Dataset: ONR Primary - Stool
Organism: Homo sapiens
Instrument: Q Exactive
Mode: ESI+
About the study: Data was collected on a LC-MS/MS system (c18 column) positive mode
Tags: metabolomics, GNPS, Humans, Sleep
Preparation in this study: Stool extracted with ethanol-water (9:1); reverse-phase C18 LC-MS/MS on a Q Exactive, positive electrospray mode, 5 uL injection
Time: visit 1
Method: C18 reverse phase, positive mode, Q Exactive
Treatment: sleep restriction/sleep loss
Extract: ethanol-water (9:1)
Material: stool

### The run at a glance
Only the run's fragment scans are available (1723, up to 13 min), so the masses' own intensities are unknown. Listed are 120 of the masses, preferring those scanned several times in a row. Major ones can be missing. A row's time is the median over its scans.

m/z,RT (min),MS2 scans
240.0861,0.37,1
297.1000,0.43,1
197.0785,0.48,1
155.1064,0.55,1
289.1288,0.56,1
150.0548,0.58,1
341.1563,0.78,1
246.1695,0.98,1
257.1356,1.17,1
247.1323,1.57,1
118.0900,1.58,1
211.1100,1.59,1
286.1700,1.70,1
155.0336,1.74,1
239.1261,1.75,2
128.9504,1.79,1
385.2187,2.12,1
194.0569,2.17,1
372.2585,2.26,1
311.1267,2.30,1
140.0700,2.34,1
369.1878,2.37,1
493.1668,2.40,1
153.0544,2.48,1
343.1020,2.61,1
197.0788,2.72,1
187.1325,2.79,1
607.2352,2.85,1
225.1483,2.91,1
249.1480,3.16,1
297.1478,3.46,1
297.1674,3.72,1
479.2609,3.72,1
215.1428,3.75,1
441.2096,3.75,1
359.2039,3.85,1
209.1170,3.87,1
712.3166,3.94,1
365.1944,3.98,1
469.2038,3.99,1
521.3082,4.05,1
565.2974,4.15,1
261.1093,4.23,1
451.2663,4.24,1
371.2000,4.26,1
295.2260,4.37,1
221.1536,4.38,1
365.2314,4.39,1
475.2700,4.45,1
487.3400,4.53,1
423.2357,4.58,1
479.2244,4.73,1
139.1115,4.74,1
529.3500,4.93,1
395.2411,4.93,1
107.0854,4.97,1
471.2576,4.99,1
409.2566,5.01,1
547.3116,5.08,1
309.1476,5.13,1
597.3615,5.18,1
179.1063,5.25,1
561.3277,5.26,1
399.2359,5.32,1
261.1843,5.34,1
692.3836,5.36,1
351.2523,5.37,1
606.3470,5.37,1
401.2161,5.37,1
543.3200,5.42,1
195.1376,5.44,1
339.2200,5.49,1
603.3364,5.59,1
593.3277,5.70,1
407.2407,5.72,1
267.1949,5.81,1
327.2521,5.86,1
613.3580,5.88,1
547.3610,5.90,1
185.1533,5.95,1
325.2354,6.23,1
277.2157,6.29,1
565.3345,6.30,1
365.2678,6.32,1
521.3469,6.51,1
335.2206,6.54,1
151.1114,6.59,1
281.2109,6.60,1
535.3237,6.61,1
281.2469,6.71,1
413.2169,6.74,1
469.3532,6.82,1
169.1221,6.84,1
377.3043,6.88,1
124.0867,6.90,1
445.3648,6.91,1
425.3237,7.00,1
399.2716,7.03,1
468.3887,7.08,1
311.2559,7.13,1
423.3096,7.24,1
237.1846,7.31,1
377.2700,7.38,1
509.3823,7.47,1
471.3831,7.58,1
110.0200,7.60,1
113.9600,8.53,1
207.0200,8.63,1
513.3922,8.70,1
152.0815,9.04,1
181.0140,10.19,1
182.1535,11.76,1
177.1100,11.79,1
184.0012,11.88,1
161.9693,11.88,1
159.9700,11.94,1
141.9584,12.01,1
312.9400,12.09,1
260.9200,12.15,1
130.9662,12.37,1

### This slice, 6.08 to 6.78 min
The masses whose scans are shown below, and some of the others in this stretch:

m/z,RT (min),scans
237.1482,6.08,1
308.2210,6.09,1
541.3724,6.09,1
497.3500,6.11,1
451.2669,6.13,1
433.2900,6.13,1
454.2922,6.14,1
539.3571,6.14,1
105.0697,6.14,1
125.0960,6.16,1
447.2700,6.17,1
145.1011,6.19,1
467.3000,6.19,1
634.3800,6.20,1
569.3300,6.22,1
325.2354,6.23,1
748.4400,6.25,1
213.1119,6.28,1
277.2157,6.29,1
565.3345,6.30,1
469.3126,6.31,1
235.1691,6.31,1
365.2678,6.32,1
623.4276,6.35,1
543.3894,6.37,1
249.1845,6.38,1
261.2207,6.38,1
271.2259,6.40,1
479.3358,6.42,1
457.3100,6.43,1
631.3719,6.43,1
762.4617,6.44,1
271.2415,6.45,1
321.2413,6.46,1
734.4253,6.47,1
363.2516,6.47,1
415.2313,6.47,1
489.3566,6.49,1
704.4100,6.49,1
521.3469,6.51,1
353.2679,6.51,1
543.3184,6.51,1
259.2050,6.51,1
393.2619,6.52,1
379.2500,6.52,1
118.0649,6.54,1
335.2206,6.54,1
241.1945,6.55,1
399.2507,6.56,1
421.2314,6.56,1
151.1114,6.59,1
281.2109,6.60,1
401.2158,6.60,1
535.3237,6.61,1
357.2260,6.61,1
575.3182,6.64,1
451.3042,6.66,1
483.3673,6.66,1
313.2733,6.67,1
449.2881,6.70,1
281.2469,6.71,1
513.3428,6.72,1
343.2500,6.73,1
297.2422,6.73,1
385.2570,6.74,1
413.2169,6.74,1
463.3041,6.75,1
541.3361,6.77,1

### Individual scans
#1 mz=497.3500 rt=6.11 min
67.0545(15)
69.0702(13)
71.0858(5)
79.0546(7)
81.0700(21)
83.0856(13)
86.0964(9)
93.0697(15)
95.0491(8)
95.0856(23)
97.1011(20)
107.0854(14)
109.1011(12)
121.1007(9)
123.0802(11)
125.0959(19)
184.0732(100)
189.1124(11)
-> By mass alone: 109.1011 C8H13+, 107.0854 C8H11+, 97.1011 C7H13+, 95.0856 C7H11+, 95.0491 C6H7O+, 93.0697 C7H9+, 86.0964 C5H12N+, 83.0856 C6H11+, 81.0700 C6H9+, 79.0546 C6H7+, 71.0858 C5H11+, 69.0702 C5H9+, 67.0545 C5H7+. Formula: undetermined. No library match.

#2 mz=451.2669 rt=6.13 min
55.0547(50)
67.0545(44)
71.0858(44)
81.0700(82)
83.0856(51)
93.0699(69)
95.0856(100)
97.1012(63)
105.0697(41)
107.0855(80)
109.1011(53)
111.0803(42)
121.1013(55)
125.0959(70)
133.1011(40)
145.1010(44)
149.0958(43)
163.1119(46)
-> Tentative composition C25H39O7+. A better scan would help confirm this. Confidence 0.54.
Fragment ions:
  m/z 55.0547 C4H7+
  m/z 67.0545 C5H7+
  m/z 71.0858 C5H11+
  m/z 81.0700 C6H9+
  m/z 83.0856 C6H11+
  m/z 93.0699 C7H9+
  m/z 95.0856 C7H11+
  m/z 97.1012 C7H13+
  m/z 105.0697 C8H9+
  m/z 107.0855 C8H11+
  m/z 109.1011 C8H13+
  m/z 111.0803 C7H11O+
  m/z 133.1011 C10H13+
  m/z 145.1010 C11H13+
  m/z 149.0958 C10H13O+
  m/z 163.1119 C11H15O+

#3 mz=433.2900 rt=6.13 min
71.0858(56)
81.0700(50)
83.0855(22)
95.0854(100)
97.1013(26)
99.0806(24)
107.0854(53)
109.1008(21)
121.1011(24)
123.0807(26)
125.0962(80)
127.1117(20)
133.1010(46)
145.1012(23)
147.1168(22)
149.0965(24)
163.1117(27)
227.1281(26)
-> Ranked ion formulas (unconfirmed): C21H41N2O7+ 0.73. Assuming C21H41N2O7+: fragment formulas: 227.1281 C12H19O4+, 163.1117 C11H15O+, 149.0965 C10H13O+, 147.1168 C11H15+, 145.1012 C11H13+, 133.1010 C10H13+, 127.1117 C8H15O+, 109.1008 C8H13+, 107.0854 C8H11+, 99.0806 C6H11O+, 97.1013 C7H13+, 95.0854 C7H11+, 83.0855 C6H11+, 81.0700 C6H9+, 71.0858 C5H11+. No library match. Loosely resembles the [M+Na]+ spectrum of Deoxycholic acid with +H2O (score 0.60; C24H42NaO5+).

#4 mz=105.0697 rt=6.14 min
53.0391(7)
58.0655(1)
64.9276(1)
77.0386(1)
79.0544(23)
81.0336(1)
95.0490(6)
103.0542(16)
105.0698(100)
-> Composition C8H9+; not identified further. Confidence 1.00.
Fragment ions:
  m/z 53.0391 C4H5+ (C4H4 lost)
  m/z 79.0544 C6H7+ (C2H2 lost)
  m/z 105.0698 C8H9+ (precursor)

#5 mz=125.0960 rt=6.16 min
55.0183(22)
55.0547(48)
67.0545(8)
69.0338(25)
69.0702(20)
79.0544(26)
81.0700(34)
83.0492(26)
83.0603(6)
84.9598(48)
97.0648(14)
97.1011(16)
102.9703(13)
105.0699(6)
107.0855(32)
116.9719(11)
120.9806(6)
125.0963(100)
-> Composition C8H13O+; not identified further. Confidence 1.00.
Fragment ions:
  m/z 55.0183 C3H3O+ (C5H10 lost)
  m/z 55.0547 C4H7+ (C4H6O lost)
  m/z 67.0545 C5H7+ (C3H6O lost)
  m/z 69.0338 C4H5O+ (C4H8 lost)
  m/z 69.0702 C5H9+ (C3H4O lost)
  m/z 79.0544 C6H7+ (C2H6O lost)
  m/z 81.0700 C6H9+ (C2H4O lost)
  m/z 83.0492 C5H7O+ (C3H6 lost)
  m/z 97.0648 C6H9O+ (C2H4 lost)
  m/z 97.1011 C7H13+ (CO lost)
  m/z 107.0855 C8H11+ (H2O lost)

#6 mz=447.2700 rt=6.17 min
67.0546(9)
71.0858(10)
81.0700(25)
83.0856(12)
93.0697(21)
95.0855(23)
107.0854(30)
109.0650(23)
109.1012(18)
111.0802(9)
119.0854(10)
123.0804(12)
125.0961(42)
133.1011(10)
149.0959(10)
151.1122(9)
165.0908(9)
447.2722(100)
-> Tentative composition C24H40NaO6+. Another ion of the same compound would help confirm this. Confidence 0.74.
Fragment ions:
  m/z 67.0546 C5H7+
  m/z 71.0858 C5H11+
  m/z 81.0700 C6H9+
  m/z 83.0856 C6H11+
  m/z 93.0697 C7H9+
  m/z 95.0855 C7H11+
  m/z 107.0854 C8H11+
  m/z 109.0650 C7H9O+
  m/z 109.1012 C8H13+
  m/z 111.0802 C7H11O+
  m/z 119.0854 C9H11+
  m/z 133.1011 C10H13+
  m/z 149.0959 C10H13O+
  m/z 151.1122 C10H15O+
  m/z 165.0908 C10H13O2+
  m/z 447.2722 C24H40NaO6+ (precursor)

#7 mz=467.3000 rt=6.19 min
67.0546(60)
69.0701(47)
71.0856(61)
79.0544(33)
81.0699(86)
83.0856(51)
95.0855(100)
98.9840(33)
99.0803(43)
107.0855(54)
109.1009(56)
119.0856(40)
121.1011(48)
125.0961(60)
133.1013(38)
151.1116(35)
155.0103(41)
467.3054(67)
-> Ranked ion formulas (unconfirmed): C26H43O7+ 0.84. Assuming C26H43O7+: fragments: 151.1116 C10H15O+, 133.1013 C10H13+, 119.0856 C9H11+, 109.1009 C8H13+, 107.0855 C8H11+, 99.0803 C6H11O+, 95.0855 C7H11+, 83.0856 C6H11+, 81.0699 C6H9+, 79.0544 C6H7+, 71.0856 C5H11+, 69.0701 C5H9+, 67.0546 C5H7+. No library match.

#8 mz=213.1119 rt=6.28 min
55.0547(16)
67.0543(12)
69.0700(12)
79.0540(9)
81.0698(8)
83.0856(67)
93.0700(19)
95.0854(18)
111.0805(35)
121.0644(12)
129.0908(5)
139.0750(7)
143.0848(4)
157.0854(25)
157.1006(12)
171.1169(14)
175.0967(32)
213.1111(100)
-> Composition C11H17O4+; not identified further. Confidence 0.99.
Fragment ions:
  m/z 55.0547 C4H7+ (C7H10O4 lost)
  m/z 67.0543 C5H7+ (C6H10O4 lost)
  m/z 69.0700 C5H9+ (C6H8O4 lost)
  m/z 79.0540 C6H7+ (C5H10O4 lost)
  m/z 81.0698 C6H9+ (C5H8O4 lost)
  m/z 83.0856 C6H11+ (C5H6O4 lost)
  m/z 93.0700 C7H9+ (C4H8O4 lost)
  m/z 95.0854 C7H11+ (C4H6O4 lost)
  m/z 111.0805 C7H11O+ (C4H6O3 lost)
  m/z 121.0644 C8H9O+ (C3H8O3 lost)
  m/z 129.0908 C7H13O2+ (C4H4O2 lost)
  m/z 139.0750 C8H11O2+ (C3H6O2 lost)
  m/z 157.0854 C8H13O3+ (C3H4O lost)
  m/z 175.0967 C8H15O4+ (C3H2 lost)
  m/z 213.1111 C11H17O4+ (precursor)

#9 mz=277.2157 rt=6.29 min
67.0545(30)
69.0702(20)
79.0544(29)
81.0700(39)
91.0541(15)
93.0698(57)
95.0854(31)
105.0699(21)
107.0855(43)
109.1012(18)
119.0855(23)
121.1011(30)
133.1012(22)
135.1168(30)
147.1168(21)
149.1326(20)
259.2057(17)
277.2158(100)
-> Composition C18H29O2+; not identified further. Confidence 1.00.
Fragment ions:
  m/z 67.0545 C5H7+
  m/z 69.0702 C5H9+
  m/z 79.0544 C6H7+ (C12H22O2 lost)
  m/z 81.0700 C6H9+ (C12H20O2 lost)
  m/z 91.0541 C7H7+ (C11H22O2 lost)
  m/z 93.0698 C7H9+ (C11H20O2 lost)
  m/z 95.0854 C7H11+ (C11H18O2 lost)
  m/z 105.0699 C8H9+ (C10H20O2 lost)
  m/z 107.0855 C8H11+ (C10H18O2 lost)
  m/z 109.1012 C8H13+ (C10H16O2 lost)
  m/z 119.0855 C9H11+ (C9H18O2 lost)
  m/z 133.1012 C10H13+ (C8H16O2 lost)
  m/z 135.1168 C10H15+ (C8H14O2 lost)
  m/z 147.1168 C11H15+ (C7H14O2 lost)
  m/z 149.1326 C11H17+ (C7H12O2 lost)
  m/z 259.2057 C18H27O+ (H2O lost)
  m/z 277.2158 C18H29O2+ (precursor)

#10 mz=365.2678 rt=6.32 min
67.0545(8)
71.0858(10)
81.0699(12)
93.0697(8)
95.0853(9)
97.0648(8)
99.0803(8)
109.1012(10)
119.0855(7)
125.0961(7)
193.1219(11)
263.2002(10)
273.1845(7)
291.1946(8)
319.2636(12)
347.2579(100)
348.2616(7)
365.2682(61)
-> Composition C22H37O4+; not identified further. Confidence 0.97.
Fragment ions:
  m/z 67.0545 C5H7+
  m/z 71.0858 C5H11+
  m/z 81.0699 C6H9+
  m/z 93.0697 C7H9+
  m/z 95.0853 C7H11+
  m/z 97.0648 C6H9O+
  m/z 99.0803 C6H11O+
  m/z 109.1012 C8H13+
  m/z 119.0855 C9H11+
  m/z 193.1219 C12H17O2+ (C10H20O2 lost)
  m/z 263.2002 C17H27O2+ (C5H10O2 lost)
  m/z 291.1946 C18H27O3+ (C4H10O lost)
  m/z 319.2636 C21H35O2+ (CH2O2 lost)
  m/z 347.2579 C22H35O3+ (H2O lost)
  m/z 365.2682 C22H37O4+ (precursor)

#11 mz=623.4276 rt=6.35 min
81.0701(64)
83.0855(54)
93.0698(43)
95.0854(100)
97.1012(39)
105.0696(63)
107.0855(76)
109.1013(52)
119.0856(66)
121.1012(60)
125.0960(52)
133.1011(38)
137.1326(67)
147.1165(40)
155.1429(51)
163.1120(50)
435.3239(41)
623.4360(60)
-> By mass alone: 163.1120 C11H15O+, 155.1429 C10H19O+, 147.1165 C11H15+, 137.1326 C10H17+, 133.1011 C10H13+, 119.0856 C9H11+, 109.1013 C8H13+, 107.0855 C8H11+, 105.0696 C8H9+, 97.1012 C7H13+, 95.0854 C7H11+, 93.0698 C7H9+, 83.0855 C6H11+, 81.0701 C6H9+. Ranked ion formulas (unconfirmed): C39H59O6+ 0.15. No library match.

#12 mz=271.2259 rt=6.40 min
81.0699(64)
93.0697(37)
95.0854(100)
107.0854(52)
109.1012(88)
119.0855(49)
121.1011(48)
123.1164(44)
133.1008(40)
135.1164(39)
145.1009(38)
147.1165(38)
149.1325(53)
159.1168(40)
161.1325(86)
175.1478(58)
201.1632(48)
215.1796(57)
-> Composition C16H31O3+; not identified further. Confidence 0.98.
Fragment ions:
  m/z 81.0699 C6H9+ (C10H22O3 lost)
  m/z 93.0697 C7H9+
  m/z 95.0854 C7H11+ (C9H20O3 lost)
  m/z 107.0854 C8H11+
  m/z 109.1012 C8H13+ (C8H18O3 lost)
  m/z 119.0855 C9H11+
  m/z 123.1164 C9H15+ (C7H16O3 lost)
  m/z 133.1008 C10H13+
  m/z 135.1164 C10H15+
  m/z 145.1009 C11H13+
  m/z 147.1165 C11H15+
  m/z 149.1325 C11H17+
  m/z 175.1478 C13H19+
  m/z 201.1632 C15H21+

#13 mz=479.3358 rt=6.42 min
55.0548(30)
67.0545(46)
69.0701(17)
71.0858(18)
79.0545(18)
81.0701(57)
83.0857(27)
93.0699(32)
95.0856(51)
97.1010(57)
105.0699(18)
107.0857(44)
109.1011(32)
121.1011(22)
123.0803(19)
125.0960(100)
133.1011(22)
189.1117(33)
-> Composition C28H47O6+; not identified further. Confidence 0.96.
Fragment ions:
  m/z 55.0548 C4H7+
  m/z 67.0545 C5H7+
  m/z 69.0701 C5H9+
  m/z 71.0858 C5H11+
  m/z 79.0545 C6H7+
  m/z 81.0701 C6H9+
  m/z 83.0857 C6H11+
  m/z 93.0699 C7H9+
  m/z 95.0856 C7H11+
  m/z 97.1010 C7H13+
  m/z 105.0699 C8H9+
  m/z 107.0857 C8H11+
  m/z 109.1011 C8H13+
  m/z 133.1011 C10H13+
  m/z 189.1117 C9H17O4+

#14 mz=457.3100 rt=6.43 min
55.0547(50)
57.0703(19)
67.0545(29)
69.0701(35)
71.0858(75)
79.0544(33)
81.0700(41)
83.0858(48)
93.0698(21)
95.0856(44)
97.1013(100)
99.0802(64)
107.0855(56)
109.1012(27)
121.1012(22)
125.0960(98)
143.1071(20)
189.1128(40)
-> Ranked ion formulas (unconfirmed): C32H41O2+ 0.68. Assuming C32H41O2+: assigned ions: 143.1071 C8H15O2+, 109.1012 C8H13+, 107.0855 C8H11+, 99.0802 C6H11O+, 97.1013 C7H13+, 95.0856 C7H11+, 93.0698 C7H9+, 83.0858 C6H11+, 81.0700 C6H9+, 79.0544 C6H7+, 71.0858 C5H11+, 69.0701 C5H9+, 67.0545 C5H7+, 57.0703 C4H9+, 55.0547 C4H7+. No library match.

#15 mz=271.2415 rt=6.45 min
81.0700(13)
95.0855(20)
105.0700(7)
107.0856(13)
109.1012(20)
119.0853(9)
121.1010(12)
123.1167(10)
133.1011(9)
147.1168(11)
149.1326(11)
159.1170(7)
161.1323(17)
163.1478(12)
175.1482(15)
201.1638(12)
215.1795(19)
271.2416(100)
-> Composition C20H31+; not identified further. Confidence 1.00.
Fragment ions:
  m/z 81.0700 C6H9+ (C14H22 lost)
  m/z 95.0855 C7H11+ (C13H20 lost)
  m/z 105.0700 C8H9+ (C12H22 lost)
  m/z 107.0856 C8H11+ (C12H20 lost)
  m/z 109.1012 C8H13+ (C12H18 lost)
  m/z 119.0853 C9H11+ (C11H20 lost)
  m/z 123.1167 C9H15+ (C11H16 lost)
  m/z 133.1011 C10H13+ (C10H18 lost)
  m/z 147.1168 C11H15+ (C9H16 lost)
  m/z 149.1326 C11H17+ (C9H14 lost)
  m/z 159.1170 C12H15+ (C8H16 lost)
  m/z 161.1323 C12H17+ (C8H14 lost)
  m/z 163.1478 C12H19+ (C8H12 lost)
  m/z 175.1482 C13H19+ (C7H12 lost)
  m/z 201.1638 C15H21+ (C5H10 lost)
  m/z 215.1795 C16H23+ (C4H8 lost)
  m/z 271.2416 C20H31+ (precursor)

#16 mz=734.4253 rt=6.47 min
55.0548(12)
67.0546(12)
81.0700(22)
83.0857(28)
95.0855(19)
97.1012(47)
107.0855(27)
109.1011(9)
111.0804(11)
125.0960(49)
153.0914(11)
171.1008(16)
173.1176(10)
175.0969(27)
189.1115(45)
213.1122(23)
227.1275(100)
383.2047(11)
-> By mass alone: 173.1176 C9H17O3+, 153.0914 C9H13O2+, 111.0804 C7H11O+, 109.1011 C8H13+, 107.0855 C8H11+, 97.1012 C7H13+, 95.0855 C7H11+, 83.0857 C6H11+, 81.0700 C6H9+, 67.0546 C5H7+. Ranked ion formulas (unconfirmed): C43H60NO9+ 0.48. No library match.

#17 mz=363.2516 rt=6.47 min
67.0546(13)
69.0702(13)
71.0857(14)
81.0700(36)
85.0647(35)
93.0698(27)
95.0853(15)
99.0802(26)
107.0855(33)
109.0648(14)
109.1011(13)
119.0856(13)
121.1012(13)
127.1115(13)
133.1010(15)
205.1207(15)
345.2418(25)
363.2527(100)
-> Composition C22H35O4+; not identified further. Confidence 1.00. Likely class: Prenol lipids.
Fragment ions:
  m/z 67.0546 C5H7+
  m/z 69.0702 C5H9+
  m/z 71.0857 C5H11+
  m/z 81.0700 C6H9+
  m/z 85.0647 C5H9O+
  m/z 93.0698 C7H9+
  m/z 95.0853 C7H11+
  m/z 99.0802 C6H11O+
  m/z 107.0855 C8H11+
  m/z 109.0648 C7H9O+
  m/z 109.1011 C8H13+
  m/z 119.0856 C9H11+
  m/z 127.1115 C8H15O+
  m/z 133.1010 C10H13+
  m/z 345.2418 C22H33O3+ (H2O lost)
  m/z 363.2527 C22H35O4+ (precursor)

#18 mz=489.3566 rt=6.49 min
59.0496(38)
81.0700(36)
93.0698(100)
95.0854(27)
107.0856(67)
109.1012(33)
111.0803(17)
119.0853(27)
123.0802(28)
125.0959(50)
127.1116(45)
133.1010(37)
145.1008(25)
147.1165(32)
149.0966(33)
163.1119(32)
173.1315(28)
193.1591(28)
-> Composition C30H49O5+; not identified further. Confidence 1.00. Likely class: Prenol lipids.
Fragment ions:
  m/z 59.0496 C3H7O+
  m/z 81.0700 C6H9+
  m/z 93.0698 C7H9+
  m/z 95.0854 C7H11+
  m/z 107.0856 C8H11+
  m/z 109.1012 C8H13+
  m/z 111.0803 C7H11O+
  m/z 119.0853 C9H11+
  m/z 127.1116 C8H15O+
  m/z 133.1010 C10H13+
  m/z 145.1008 C11H13+
  m/z 147.1165 C11H15+
  m/z 149.0966 C10H13O+
  m/z 163.1119 C11H15O+
  m/z 173.1315 C13H17+
  m/z 193.1591 C13H21O+

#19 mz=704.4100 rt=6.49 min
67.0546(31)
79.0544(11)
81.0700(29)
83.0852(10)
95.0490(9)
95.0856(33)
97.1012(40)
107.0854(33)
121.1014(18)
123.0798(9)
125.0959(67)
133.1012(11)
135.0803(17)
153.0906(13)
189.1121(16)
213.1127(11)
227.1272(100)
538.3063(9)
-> By mass alone: 133.1012 C10H13+, 107.0854 C8H11+, 97.1012 C7H13+, 95.0856 C7H11+, 95.0490 C6H7O+, 83.0852 C6H11+, 81.0700 C6H9+, 79.0544 C6H7+, 67.0546 C5H7+. Ranked ion formulas (unconfirmed): C37H58N3O10+ 0.15. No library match.

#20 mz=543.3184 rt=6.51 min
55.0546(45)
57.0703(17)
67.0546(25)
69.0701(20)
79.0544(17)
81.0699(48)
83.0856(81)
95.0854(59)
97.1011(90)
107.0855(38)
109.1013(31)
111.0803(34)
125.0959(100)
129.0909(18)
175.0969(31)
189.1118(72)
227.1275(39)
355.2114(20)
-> Ranked ion formulas (unconfirmed): C27H48N2O7P+ 0.68. If right, neutral C27H47N2O7P, [M+H]+. Assuming C27H48N2O7P+: fragments: 227.1275 C12H19O4+, 189.1118 C9H17O4+, 175.0969 C8H15O4+, 129.0909 C7H13O2+, 111.0803 C7H11O+, 109.1013 C8H13+, 107.0855 C8H11+, 97.1011 C7H13+, 95.0854 C7H11+, 83.0856 C6H11+, 81.0699 C6H9+, 79.0544 C6H7+, 69.0701 C5H9+, 67.0546 C5H7+, 57.0703 C4H9+, 55.0546 C4H7+. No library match.

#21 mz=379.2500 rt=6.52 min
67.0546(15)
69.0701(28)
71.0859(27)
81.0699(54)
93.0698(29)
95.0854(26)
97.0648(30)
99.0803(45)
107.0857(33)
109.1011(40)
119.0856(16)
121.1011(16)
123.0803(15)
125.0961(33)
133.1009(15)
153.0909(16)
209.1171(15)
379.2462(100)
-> Tentative composition C22H35O5+. Confidence 0.68.
Fragment ions:
  m/z 67.0546 C5H7+
  m/z 69.0701 C5H9+
  m/z 71.0859 C5H11+
  m/z 81.0699 C6H9+
  m/z 93.0698 C7H9+
  m/z 95.0854 C7H11+
  m/z 97.0648 C6H9O+
  m/z 99.0803 C6H11O+
  m/z 107.0857 C8H11+
  m/z 109.1011 C8H13+
  m/z 119.0856 C9H11+
  m/z 133.1009 C10H13+
  m/z 153.0909 C9H13O2+
  m/z 209.1171 C12H17O3+ (C10H18O2 lost)
  m/z 379.2462 C22H35O5+ (precursor)

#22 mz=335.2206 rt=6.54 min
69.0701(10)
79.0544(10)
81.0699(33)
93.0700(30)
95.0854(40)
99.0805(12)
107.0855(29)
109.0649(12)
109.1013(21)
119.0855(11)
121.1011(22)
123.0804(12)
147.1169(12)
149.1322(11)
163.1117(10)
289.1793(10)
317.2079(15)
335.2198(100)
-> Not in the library, but it fragments like FA 18:4 offset by +58.0055 = +C2H2O2. Ion C20H31O4+, neutral C20H30O4. The scaffold is a hypothesis.
Fragment ions:
  m/z 69.0701 C5H9+
  m/z 79.0544 C6H7+
  m/z 81.0699 C6H9+
  m/z 93.0700 C7H9+
  m/z 95.0854 C7H11+
  m/z 107.0855 C8H11+
  m/z 109.0649 C7H9O+
  m/z 109.1013 C8H13+
  m/z 119.0855 C9H11+
  m/z 147.1169 C11H15+ (C9H16O4 lost)
  m/z 149.1322 C11H17+ (C9H14O4 lost)
  m/z 163.1117 C11H15O+ (C9H16O3 lost)
  m/z 335.2198 C20H31O4+ (precursor)

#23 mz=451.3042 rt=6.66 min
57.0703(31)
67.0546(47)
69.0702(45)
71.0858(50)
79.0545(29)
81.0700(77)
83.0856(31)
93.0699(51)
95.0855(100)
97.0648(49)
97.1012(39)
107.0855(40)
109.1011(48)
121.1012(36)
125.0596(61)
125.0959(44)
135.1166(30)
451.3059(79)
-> Tentative composition C26H43O6+. Confidence 0.83.
Fragment ions:
  m/z 57.0703 C4H9+
  m/z 67.0546 C5H7+
  m/z 69.0702 C5H9+
  m/z 71.0858 C5H11+
  m/z 79.0545 C6H7+
  m/z 81.0700 C6H9+
  m/z 83.0856 C6H11+
  m/z 93.0699 C7H9+
  m/z 95.0855 C7H11+
  m/z 97.0648 C6H9O+
  m/z 97.1012 C7H13+
  m/z 107.0855 C8H11+
  m/z 109.1011 C8H13+
  m/z 125.0596 C7H9O2+
  m/z 135.1166 C10H15+
  m/z 451.3059 C26H43O6+ (precursor)

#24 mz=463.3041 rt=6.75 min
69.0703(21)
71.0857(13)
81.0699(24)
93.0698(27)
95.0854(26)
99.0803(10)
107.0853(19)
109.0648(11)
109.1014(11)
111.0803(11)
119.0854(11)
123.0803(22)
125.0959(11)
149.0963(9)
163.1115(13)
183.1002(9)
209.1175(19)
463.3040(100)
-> Tentative composition C27H43O6+. Confidence 0.88.
Fragment ions:
  m/z 69.0703 C5H9+
  m/z 71.0857 C5H11+
  m/z 81.0699 C6H9+
  m/z 93.0698 C7H9+
  m/z 95.0854 C7H11+
  m/z 99.0803 C6H11O+
  m/z 107.0853 C8H11+
  m/z 109.0648 C7H9O+
  m/z 109.1014 C8H13+
  m/z 111.0803 C7H11O+
  m/z 119.0854 C9H11+
  m/z 149.0963 C10H13O+
  m/z 163.1115 C11H15O+
  m/z 209.1175 C12H17O3+
  m/z 463.3040 C27H43O6+ (precursor)

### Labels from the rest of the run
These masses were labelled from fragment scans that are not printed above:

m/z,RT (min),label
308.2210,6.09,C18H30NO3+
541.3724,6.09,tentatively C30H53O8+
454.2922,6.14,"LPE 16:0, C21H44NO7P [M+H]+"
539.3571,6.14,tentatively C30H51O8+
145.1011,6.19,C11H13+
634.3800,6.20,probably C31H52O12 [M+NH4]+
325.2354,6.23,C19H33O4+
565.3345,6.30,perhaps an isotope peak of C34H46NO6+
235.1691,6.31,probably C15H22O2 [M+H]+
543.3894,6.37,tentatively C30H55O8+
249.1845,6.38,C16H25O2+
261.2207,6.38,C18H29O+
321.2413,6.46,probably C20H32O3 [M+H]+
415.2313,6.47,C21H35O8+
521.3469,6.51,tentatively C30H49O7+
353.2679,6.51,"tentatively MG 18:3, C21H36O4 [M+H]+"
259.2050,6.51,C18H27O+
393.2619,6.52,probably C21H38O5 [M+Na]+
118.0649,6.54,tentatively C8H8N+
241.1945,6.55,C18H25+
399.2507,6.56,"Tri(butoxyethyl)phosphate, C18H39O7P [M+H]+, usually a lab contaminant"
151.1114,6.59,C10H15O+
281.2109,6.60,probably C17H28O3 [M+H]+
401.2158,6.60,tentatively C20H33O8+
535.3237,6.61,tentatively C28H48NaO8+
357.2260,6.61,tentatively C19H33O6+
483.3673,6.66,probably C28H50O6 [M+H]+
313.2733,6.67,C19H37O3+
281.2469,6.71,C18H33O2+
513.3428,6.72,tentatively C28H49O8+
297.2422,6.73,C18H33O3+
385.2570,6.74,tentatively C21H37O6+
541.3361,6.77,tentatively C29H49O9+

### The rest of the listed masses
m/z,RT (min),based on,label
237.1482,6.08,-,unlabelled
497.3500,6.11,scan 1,unlabelled
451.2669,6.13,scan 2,tentatively C25H39O7+
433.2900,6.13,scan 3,unlabelled
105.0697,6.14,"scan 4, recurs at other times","C8H9+ (perhaps background, or a peak's tail)"
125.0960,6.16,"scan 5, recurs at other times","C8H13O+ (perhaps background, or a peak's tail)"
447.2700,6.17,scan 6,tentatively C24H40NaO6+
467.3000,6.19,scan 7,unlabelled
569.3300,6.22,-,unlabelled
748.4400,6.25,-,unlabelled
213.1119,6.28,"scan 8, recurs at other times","C11H17O4+ (perhaps background, or a peak's tail)"
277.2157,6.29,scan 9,C18H29O2+
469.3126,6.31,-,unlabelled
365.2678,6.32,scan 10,C22H37O4+
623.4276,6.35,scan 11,unlabelled
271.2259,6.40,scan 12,C16H31O3+
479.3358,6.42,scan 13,C28H47O6+
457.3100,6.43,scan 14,unlabelled
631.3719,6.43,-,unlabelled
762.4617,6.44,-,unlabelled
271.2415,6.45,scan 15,C20H31+
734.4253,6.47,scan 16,unlabelled
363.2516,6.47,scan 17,C22H35O4+
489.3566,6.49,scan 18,C30H49O5+
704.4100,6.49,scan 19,unlabelled
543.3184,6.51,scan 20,unlabelled
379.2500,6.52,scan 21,tentatively C22H35O5+
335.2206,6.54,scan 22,C20H31O4+
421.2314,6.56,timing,"probably [M+Na]+ of the molecule that gives 399.2507 (Tri(butoxyethyl)phosphate), usually a lab contaminant"
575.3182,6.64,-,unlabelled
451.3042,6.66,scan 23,tentatively C26H43O6+
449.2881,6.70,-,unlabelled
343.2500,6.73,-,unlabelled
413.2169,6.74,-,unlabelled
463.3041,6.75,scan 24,tentatively C27H43O6+

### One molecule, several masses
- At 6.56 min, 2 masses probably come from one molecule, Tri(butoxyethyl)phosphate (C18H39O7P), usually a lab contaminant: 399.2507 [M+H]+ and 421.2314 [M+Na]+.